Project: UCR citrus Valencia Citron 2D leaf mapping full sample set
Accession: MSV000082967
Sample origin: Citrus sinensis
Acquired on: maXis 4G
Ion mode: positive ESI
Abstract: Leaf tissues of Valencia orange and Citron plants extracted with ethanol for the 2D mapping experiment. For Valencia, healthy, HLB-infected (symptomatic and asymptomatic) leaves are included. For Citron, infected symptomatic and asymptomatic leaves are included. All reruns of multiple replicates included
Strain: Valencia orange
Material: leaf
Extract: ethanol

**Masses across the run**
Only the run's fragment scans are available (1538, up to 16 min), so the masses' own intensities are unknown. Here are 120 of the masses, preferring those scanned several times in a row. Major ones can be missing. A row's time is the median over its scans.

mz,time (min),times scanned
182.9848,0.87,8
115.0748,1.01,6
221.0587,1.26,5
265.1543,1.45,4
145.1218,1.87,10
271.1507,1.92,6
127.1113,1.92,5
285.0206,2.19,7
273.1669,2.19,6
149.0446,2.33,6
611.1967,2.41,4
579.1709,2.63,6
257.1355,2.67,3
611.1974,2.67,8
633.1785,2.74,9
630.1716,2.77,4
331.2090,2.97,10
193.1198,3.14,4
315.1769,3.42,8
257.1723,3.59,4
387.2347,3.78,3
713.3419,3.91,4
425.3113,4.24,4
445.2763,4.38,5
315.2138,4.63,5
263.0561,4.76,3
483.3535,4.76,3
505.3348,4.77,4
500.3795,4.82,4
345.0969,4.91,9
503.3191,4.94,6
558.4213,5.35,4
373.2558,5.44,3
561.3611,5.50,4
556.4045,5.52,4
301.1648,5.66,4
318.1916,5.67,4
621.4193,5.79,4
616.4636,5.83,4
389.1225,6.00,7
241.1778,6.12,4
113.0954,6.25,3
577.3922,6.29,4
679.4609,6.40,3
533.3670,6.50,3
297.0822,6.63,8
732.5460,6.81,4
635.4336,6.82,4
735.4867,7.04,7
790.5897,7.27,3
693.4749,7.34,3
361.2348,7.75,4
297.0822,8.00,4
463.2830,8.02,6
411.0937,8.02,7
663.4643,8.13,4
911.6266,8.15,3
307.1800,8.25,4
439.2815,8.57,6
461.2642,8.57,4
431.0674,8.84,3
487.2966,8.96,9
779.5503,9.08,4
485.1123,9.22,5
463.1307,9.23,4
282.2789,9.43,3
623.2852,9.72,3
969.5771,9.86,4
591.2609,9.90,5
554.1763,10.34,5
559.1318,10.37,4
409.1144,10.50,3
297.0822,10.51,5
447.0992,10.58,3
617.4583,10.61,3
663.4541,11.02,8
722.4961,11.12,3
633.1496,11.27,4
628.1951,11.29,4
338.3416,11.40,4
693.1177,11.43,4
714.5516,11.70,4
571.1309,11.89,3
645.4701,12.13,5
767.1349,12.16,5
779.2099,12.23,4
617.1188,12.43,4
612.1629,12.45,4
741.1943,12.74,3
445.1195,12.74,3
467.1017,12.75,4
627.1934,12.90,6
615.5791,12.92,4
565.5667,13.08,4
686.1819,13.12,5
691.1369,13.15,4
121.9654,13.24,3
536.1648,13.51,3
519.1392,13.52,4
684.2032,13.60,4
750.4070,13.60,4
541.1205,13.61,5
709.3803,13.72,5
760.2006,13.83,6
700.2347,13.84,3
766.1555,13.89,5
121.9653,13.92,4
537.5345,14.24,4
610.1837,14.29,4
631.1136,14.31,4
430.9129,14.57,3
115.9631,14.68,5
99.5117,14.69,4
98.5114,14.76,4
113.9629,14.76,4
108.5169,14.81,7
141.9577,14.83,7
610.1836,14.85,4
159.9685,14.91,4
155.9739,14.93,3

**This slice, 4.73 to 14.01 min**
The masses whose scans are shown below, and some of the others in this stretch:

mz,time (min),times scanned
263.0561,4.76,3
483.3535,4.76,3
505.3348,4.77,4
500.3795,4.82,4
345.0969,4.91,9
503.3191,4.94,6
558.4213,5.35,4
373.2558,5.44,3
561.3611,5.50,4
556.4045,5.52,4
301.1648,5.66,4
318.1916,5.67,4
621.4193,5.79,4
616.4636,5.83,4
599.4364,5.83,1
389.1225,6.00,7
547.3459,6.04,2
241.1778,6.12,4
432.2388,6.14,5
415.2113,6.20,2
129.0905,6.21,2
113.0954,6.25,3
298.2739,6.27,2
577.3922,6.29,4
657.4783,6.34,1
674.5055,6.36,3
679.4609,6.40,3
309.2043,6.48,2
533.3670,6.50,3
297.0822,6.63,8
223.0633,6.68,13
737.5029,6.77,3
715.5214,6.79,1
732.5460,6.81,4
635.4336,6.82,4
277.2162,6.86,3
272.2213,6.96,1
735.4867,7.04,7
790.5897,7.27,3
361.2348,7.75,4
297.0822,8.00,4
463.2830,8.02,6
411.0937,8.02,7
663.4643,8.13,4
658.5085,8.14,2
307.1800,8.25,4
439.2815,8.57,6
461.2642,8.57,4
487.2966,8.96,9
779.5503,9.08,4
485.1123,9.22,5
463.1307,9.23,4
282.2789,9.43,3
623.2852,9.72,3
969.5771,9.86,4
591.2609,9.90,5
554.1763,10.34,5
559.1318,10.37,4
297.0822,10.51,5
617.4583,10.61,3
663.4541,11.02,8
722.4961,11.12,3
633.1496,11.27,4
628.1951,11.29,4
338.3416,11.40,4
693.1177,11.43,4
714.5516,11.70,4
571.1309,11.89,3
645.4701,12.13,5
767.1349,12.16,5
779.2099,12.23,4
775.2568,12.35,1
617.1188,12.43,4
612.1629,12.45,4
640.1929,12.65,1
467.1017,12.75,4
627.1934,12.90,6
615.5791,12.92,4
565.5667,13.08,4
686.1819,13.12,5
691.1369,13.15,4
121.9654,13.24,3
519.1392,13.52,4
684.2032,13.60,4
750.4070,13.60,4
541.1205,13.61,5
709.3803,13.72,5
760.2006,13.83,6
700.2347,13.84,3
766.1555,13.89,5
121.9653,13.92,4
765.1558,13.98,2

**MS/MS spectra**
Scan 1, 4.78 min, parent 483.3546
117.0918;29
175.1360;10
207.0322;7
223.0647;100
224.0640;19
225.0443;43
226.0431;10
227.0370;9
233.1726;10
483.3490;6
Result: Likely siloxane background ion. Confidence 0.95.

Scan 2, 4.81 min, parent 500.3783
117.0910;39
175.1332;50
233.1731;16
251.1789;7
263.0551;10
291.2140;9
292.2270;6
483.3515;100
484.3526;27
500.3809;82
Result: [M+NH4]+ of C24H50O9; probably PPG (8), CC(O)COC(C)COC(C)COC(C)COC(C)COC(C)COC(C)COC(C)CO or a near isomer. Confidence 0.89. Likely class: Organooxygen compounds.
Structure candidates for C24H50O9 [M+NH4]+, most likely first: PPG (8), CC(O)COC(C)COC(C)COC(C)COC(C)COC(C)COC(C)COC(C)CO, p=0.44; CC(O)COC(C)COC(C)COC(C)COCC(C)OCC(C)OCC(C)OCC(C)O, p=0.08; OCCCOCCCOCCCOCCCOCCCOCCCOCCCOCCCO, p=0.04; other, p=0.44
Fragment ions: m/z 117.0910 C6H13O2+; m/z 175.1332 C9H19O3+; m/z 233.1731 C12H25O4+; m/z 251.1789 C19H23+; m/z 483.3515 C24H51O9+; m/z 500.3809 C24H54NO9+ precursor

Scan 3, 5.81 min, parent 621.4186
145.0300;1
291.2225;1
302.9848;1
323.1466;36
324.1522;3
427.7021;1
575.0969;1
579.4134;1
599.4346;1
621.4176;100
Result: [M+Na]+ of C30H62O11; best candidate, uncertain: PPG (10), CC(O)COC(C)COC(C)COC(C)COC(C)COC(C)COC(C)COC(C)COC(C)COC(C)CO. Confidence 0.56. Likely class: Organooxygen compounds. This ion alone may not settle the call.

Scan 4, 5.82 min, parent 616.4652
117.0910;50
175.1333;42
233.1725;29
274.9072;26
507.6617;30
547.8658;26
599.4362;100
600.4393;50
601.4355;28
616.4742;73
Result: Comes out with scan 3, and together they fit one molecule, C30H62O11, as [M+Na]+ there and [M+NH4]+ here. From this scan alone: Mass differences fit NH3 to 599.4362. Tentative formulas, best first: C36H62N3O5+ 0.52. Top candidate: [M+NH4]+ of C36H58N2O5. Under C36H62N3O5+: fragments: 600.4393 C35H58N3O5+, 599.4362 C36H59N2O5+, 175.1333 C9H19O3+, 117.0910 C6H13O2+. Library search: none.

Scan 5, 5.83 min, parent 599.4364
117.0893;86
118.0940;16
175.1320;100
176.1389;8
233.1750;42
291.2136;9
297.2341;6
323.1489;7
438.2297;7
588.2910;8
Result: Elutes with scan 3, and together they fit one molecule, C30H62O11, as [M+Na]+ there and [M+H]+ here. [M+H]+ of C30H62O11: PPG (10), CC(O)COC(C)COC(C)COC(C)COC(C)COC(C)COC(C)COC(C)COC(C)COC(C)CO, or an isomer much like it. Confidence 0.91. Likely class: Organooxygen compounds.
Structure candidates for C30H62O11 [M+H]+, most likely first: PPG (10), CC(O)COC(C)COC(C)COC(C)COC(C)COC(C)COC(C)COC(C)COC(C)COC(C)CO, p=0.41; CC(O)COC(C)COC(C)COC(C)COC(C)COCC(C)OCC(C)OCC(C)OCC(C)OCC(C)O, p=0.13; other, p=0.46
Fragment ions: m/z 117.0893 C6H13O2+; m/z 175.1320 C9H19O3+; m/z 233.1750 C12H25O4+; m/z 291.2136 C15H31O5+

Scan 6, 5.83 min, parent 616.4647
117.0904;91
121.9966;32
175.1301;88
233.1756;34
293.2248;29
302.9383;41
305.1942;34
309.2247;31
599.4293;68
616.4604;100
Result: Elutes with scan 5, and together they fit one molecule, C30H62O11, as [M+H]+ there and [M+NH4]+ here. The ion is then C30H66NO11+.

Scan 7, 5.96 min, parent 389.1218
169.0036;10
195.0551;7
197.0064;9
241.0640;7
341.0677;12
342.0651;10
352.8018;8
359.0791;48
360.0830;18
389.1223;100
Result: The ion is C20H21O8+.

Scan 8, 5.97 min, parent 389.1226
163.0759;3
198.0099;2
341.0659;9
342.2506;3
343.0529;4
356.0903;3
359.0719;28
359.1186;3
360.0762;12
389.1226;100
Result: Ion C20H21O8+, likely [M+H]+ of C20H20O8; structure open.

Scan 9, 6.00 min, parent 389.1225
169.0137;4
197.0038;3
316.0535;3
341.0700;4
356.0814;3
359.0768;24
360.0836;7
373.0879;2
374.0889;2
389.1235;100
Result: Tentatively 5-Demethylnobiletin, COc1ccc(-c2cc(=O)c3c(O)c(OC)c(OC)c(OC)c3o2)cc1OC or a related isomer (C20H20O8, [M+H]+). Confidence 0.56. Likely class: Flavonoids.
Structure candidates for C20H20O8 [M+H]+, most likely first: 5-Demethylnobiletin, COc1ccc(-c2cc(=O)c3c(O)c(OC)c(OC)c(OC)c3o2)cc1OC, p=0.10; UNII-8YB4C23QVN, COc1ccc(-c2cc(=O)c3c(OC)c(OC)c(O)c(OC)c3o2)cc1OC, p=0.08; 4'-hydroxy-3',5,6,7,8-pentamethoxyflavone, COc1cc(-c2cc(=O)c3c(OC)c(OC)c(OC)c(OC)c3o2)ccc1O, p=0.03; COc1ccc(-c2cc(=O)c3c(OC)c(OC)c(OC)c(O)c3o2)cc1OC, p=0.03; other, p=0.76
Fragment ions: m/z 169.0137 C7H5O5+; m/z 359.0768 C18H15O8+; m/z 373.0879 C19H17O8+; m/z 389.1235 C20H21O8+ precursor

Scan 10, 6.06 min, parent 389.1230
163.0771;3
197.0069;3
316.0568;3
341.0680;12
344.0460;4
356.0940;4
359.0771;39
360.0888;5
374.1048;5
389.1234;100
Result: Ion C20H21O8+, likely [M+H]+ of C20H20O8; structure open. Confidence 0.83. Likely class: Flavonoids. A better scan would help confirm this.
Fragment ions: m/z 197.0069 C8H5O6+; m/z 359.0771 C18H15O8+; m/z 389.1234 C20H21O8+ precursor

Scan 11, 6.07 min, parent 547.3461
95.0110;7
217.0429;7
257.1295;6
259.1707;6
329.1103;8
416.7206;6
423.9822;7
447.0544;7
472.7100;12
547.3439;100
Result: Best ion formula, uncertain: C26H52NaO10+. This ion alone may not settle the call.

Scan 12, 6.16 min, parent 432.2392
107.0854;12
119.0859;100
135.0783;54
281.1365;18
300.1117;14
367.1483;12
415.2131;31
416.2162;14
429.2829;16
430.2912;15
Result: Best ion formula, uncertain: C24H34NO6+. Confidence 0.82.
Fragment ions: m/z 107.0854 C8H11+; m/z 119.0859 C9H11+; m/z 281.1365 C15H21O5+; m/z 415.2131 C24H31O6+

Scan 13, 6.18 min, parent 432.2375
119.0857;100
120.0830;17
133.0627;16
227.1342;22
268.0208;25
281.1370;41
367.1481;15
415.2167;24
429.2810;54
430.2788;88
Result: Best ion formula, uncertain: C24H34NO6+. A better scan would help confirm this.

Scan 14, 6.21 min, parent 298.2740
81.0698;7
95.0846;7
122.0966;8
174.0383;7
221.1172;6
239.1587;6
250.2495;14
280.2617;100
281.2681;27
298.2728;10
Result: The ion is C18H36NO2+. A better scan would help confirm this. Confidence 0.95.
Fragment ions: m/z 81.0698 C6H9+; m/z 95.0846 C7H11+; m/z 122.0966 C8H12N+; m/z 280.2617 C18H34NO+; m/z 298.2728 C18H36NO2+ precursor

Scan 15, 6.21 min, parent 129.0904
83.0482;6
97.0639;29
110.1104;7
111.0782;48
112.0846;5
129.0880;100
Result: Mass differences fit CH4O to 97.0639, C2H6O to 83.0482. Formula: undetermined. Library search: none.

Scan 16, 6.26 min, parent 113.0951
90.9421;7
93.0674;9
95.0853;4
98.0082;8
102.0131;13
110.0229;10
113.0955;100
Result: Best ion formula, uncertain: C7H13O+. A better scan would help confirm this.

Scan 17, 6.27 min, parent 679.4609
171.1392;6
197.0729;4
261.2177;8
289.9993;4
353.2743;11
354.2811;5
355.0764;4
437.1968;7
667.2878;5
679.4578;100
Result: Best ion formula, uncertain: C33H68NaO12+. This ion alone may not settle the call.

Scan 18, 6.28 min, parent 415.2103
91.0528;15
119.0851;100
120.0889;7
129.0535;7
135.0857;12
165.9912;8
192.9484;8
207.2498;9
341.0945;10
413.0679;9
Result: Best ion formula, uncertain: C24H31O6+. Confidence 0.80.
Structure candidates for C24H32O7 [M+H-H2O]+, most likely first: Gelomulide O, CC(=O)OC1CC(OC(C)=O)C2(C)C(CCC34OC3C3=C(C)C(=O)OC3CC42)C1(C)C, p=0.12; other, p=0.88
Fragment ions: m/z 91.0528 C7H7+; m/z 119.0851 C9H11+; m/z 129.0535 C6H9O3+

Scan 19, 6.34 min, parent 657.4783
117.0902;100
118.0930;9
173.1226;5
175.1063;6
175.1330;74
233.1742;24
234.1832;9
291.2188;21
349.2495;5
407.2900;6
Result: [M+H]+ of C33H68O12, probably PPG (11), CC(O)COC(C)COC(C)COC(C)COC(C)COC(C)COC(C)COC(C)COC(C)COC(C)COC(C)CO. Confidence 0.77. Likely class: Organooxygen compounds. A better scan would help confirm this.
Structure candidates for C33H68O12 [M+H]+, most likely first: PPG (11), CC(O)COC(C)COC(C)COC(C)COC(C)COC(C)COC(C)COC(C)COC(C)COC(C)COC(C)CO, p=0.77; other, p=0.23
Fragment ions: m/z 117.0902 C6H13O2+; m/z 175.1330 C9H19O3+; m/z 233.1742 C12H25O4+; m/z 349.2495 C25H33O+

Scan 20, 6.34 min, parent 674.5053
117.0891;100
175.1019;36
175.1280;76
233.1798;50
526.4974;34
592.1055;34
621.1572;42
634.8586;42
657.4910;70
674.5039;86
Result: Appears at about the same time as scan 19, and together they fit one molecule, C33H68O12, as [M+H]+ there and [M+NH4]+ here. That would make the ion C33H72NO12+.

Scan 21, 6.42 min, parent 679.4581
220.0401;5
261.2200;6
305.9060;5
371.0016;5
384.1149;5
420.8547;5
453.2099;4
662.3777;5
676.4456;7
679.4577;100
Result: Appears at about the same time as scan 19, and the two masses fit one molecule, C33H68O12, as [M+H]+ there and [M+Na]+ here. So this ion is probably C33H68NaO12+.

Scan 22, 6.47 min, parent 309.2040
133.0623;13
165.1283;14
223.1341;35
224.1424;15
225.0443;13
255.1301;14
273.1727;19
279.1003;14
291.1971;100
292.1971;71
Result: Best ion formula, uncertain: C18H29O4+. A better scan would help confirm this. Some main peaks are unassigned, so the spectrum may be mixed.

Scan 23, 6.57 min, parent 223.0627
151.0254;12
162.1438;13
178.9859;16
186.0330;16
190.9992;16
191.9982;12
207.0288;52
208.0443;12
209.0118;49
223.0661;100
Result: Likely metal adduct ion. Confidence 0.72.

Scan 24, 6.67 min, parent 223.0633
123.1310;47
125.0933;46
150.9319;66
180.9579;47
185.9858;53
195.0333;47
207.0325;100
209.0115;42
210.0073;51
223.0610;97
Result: Likely siloxane background ion. A better scan would help confirm this. Confidence 0.93.

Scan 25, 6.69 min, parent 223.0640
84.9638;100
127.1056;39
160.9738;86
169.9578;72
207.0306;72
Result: Likely siloxane background ion. A better scan would help confirm this. Confidence 0.93.

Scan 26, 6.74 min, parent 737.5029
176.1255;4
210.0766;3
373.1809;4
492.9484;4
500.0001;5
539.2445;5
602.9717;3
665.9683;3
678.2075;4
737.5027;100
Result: The ion is C36H74NaO13+. This ion alone may not settle the call.

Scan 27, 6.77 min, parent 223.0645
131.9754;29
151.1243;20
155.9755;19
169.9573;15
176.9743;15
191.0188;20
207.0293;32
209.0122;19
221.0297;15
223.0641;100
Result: Likely siloxane background ion. A better scan would help confirm this. Confidence 0.93.

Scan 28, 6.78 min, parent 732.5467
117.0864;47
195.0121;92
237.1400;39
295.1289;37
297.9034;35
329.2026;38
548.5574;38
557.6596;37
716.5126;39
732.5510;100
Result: Best ion formula, uncertain: C36H78NO13+. This ion alone may not settle the call.

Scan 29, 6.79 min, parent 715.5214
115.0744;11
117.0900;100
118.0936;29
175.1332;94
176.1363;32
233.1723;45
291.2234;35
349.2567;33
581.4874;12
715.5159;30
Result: [M+H]+ of C36H74O13, probably PPG (12), CC(O)COC(C)COC(C)COC(C)COC(C)COC(C)COC(C)COC(C)COC(C)COC(C)COC(C)COC(C)CO. Confidence 0.79. Likely class: Organooxygen compounds.
Structure candidates for C36H74O13 [M+H]+, most likely first: PPG (12), CC(O)COC(C)COC(C)COC(C)COC(C)COC(C)COC(C)COC(C)COC(C)COC(C)COC(C)COC(C)CO, p=0.79; other, p=0.21
Fragment ions: m/z 115.0744 C6H11O2+; m/z 117.0900 C6H13O2+; m/z 175.1332 C9H19O3+; m/z 233.1723 C12H25O4+; m/z 349.2567 C18H37O6+; m/z 715.5159 C36H75O13+ precursor

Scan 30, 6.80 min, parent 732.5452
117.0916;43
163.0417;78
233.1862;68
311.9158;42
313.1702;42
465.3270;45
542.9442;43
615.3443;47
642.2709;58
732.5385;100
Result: The ion is C36H78NO13+. This ion alone may not settle the call. Some main peaks are unassigned, so the spectrum may be mixed.

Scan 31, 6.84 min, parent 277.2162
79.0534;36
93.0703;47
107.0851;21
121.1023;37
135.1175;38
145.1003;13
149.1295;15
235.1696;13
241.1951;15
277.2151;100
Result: The ion is C18H29O2+.

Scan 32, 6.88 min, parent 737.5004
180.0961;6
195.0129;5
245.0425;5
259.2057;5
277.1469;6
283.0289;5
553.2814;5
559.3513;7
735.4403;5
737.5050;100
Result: Comes out with scan 29, and together they fit one molecule, C36H74O13, as [M+H]+ there and [M+Na]+ here. The ion is then C36H74NaO13+.

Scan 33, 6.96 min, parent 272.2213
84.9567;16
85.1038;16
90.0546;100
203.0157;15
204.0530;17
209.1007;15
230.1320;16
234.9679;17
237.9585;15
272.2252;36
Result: Ion C15H30NO3+, likely [M+H]+ of C15H29NO3; structure open. Some main peaks are unassigned, so the spectrum may be mixed.

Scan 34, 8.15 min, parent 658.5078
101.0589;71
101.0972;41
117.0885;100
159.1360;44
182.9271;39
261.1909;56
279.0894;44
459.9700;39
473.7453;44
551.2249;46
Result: Best ion formula, uncertain: C33H72NO11+. The call may need more than this one scan. Some main peaks are unassigned, so the spectrum may be mixed.

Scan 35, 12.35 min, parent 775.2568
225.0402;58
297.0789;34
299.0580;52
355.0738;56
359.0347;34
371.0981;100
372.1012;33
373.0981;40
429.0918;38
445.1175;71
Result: Best ion formula, uncertain: C36H43N2O17+. Confidence 0.57.
Fragment ions: m/z 225.0402 C10H9O6+; m/z 297.0789 C10H17O10+; m/z 371.0981 C16H19O10+; m/z 429.0918 C20H17N2O9+; m/z 445.1175 C15H25O15+

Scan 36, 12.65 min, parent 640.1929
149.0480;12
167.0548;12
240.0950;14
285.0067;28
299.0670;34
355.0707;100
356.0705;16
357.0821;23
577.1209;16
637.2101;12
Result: Likely siloxane background ion. A better scan would help confirm this. Confidence 0.93.

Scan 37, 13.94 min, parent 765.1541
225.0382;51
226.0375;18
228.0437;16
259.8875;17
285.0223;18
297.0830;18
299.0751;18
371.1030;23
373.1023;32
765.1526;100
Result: Formula: undetermined. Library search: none.

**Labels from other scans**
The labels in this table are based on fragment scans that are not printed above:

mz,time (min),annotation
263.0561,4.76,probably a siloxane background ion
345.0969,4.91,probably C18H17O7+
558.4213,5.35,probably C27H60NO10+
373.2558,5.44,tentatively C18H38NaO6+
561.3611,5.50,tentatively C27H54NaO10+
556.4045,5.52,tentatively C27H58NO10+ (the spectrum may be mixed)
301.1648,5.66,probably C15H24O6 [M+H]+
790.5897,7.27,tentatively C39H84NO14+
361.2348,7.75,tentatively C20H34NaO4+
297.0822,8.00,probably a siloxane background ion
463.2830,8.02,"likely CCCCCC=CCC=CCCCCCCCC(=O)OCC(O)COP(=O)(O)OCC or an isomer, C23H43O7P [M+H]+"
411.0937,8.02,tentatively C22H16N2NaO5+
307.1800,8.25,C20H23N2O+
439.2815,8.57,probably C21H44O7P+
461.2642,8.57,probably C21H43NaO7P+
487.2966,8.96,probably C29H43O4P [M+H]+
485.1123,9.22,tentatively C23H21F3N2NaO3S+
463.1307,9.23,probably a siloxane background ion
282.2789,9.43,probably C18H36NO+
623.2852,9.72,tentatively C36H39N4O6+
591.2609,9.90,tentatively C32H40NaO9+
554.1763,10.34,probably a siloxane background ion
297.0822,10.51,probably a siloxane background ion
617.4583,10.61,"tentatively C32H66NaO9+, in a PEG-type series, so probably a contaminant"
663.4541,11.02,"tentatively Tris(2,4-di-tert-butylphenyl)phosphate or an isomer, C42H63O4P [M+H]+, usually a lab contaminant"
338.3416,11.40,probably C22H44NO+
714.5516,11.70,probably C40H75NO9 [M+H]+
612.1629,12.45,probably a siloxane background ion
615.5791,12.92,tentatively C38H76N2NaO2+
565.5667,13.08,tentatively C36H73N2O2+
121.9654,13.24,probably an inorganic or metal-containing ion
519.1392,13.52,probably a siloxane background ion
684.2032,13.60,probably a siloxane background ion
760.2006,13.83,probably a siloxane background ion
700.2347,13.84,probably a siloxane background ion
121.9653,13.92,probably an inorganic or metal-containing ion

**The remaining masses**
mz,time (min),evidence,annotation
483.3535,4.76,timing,"probably [M+H]+ of the molecule that gives 500.3795 (likely PPG (8) or an isomer), usually a lab contaminant"
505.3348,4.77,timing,"probably [M+Na]+ of the molecule that gives 500.3795 (likely PPG (8) or an isomer), usually a lab contaminant"
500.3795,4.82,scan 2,"likely PPG (8) or an isomer, C24H50O9 [M+NH4]+, usually a lab contaminant"
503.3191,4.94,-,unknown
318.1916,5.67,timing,probably [M+NH4]+ of the molecule that gives 301.1648 (C15H24O6)
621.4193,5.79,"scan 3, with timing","probably [M+Na]+ of the molecule that gives 599.4364 (PPG (10) or an isomer), usually a lab contaminant"
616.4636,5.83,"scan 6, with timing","probably [M+NH4]+ of the molecule that gives 599.4364 (PPG (10) or an isomer), usually a lab contaminant"
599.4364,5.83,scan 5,"PPG (10) or an isomer, C30H62O11 [M+H]+, usually a lab contaminant"
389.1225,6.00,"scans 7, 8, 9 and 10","tentatively 5-Demethylnobiletin or an isomer, C20H20O8 [M+H]+"
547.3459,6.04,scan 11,tentatively C26H52NaO10+
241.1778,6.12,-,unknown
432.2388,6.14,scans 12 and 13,tentatively C24H34NO6+
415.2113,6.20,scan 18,tentatively C24H31O6+
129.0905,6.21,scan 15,unknown
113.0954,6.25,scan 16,tentatively C7H13O+
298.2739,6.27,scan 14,probably C18H36NO2+
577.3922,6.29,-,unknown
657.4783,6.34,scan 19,"likely PPG (11), C33H68O12 [M+H]+, usually a lab contaminant"
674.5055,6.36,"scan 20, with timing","probably [M+NH4]+ of the molecule that gives 657.4783 (likely PPG (11)), usually a lab contaminant"
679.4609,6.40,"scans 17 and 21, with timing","probably [M+Na]+ of the molecule that gives 657.4783 (likely PPG (11)), usually a lab contaminant"
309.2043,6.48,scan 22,tentatively C18H29O4+ (the spectrum may be mixed)
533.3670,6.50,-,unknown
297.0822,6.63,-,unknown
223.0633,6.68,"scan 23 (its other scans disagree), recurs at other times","probably a metal adduct ion (perhaps background, or a peak's tail)"
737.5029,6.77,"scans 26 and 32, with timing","probably [M+Na]+ of the molecule that gives 715.5214 (likely PPG (12)), usually a lab contaminant"
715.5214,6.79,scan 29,"likely PPG (12), C36H74O13 [M+H]+, usually a lab contaminant"
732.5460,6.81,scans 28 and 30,tentatively C36H78NO13+
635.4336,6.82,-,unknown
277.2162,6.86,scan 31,probably C18H29O2+
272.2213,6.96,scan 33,probably C15H29NO3 [M+H]+ (the spectrum may be mixed)
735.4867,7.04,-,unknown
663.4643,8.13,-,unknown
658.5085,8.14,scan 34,tentatively C33H72NO11+ (the spectrum may be mixed)
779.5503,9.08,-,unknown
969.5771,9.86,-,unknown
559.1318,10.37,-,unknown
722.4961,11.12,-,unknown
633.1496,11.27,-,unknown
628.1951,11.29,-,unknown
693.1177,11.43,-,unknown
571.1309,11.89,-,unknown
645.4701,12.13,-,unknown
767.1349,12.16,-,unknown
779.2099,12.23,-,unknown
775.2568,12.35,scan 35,tentatively C36H43N2O17+
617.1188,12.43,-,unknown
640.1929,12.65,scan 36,probably a siloxane background ion
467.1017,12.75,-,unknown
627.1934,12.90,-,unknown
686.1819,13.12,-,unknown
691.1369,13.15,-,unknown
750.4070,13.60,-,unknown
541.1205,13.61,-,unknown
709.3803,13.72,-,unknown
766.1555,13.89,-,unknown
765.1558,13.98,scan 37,unknown

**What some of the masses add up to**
- At 4.82 min, 3 masses probably come from one molecule, likely PPG (8) or an isomer (C24H50O9), usually a lab contaminant: 500.3795 [M+NH4]+, 483.3535 [M+H]+ and 505.3348 [M+Na]+.
- At 5.66 min, 2 masses probably come from one molecule, C15H24O6: 301.1648 [M+H]+ and 318.1916 [M+NH4]+.
- At 5.83 min, 3 masses probably come from one molecule, PPG (10) or an isomer (C30H62O11), usually a lab contaminant: 599.4364 [M+H]+, 621.4193 [M+Na]+ and 616.4636 [M+NH4]+.
- At 6.34 min, 3 masses probably come from one molecule, likely PPG (11) (C33H68O12), usually a lab contaminant: 657.4783 [M+H]+, 679.4609 [M+Na]+ and 674.5055 [M+NH4]+.
- At 6.79 min, 2 masses probably come from one molecule, likely PPG (12) (C36H74O13), usually a lab contaminant: 715.5214 [M+H]+ and 737.5029 [M+Na]+.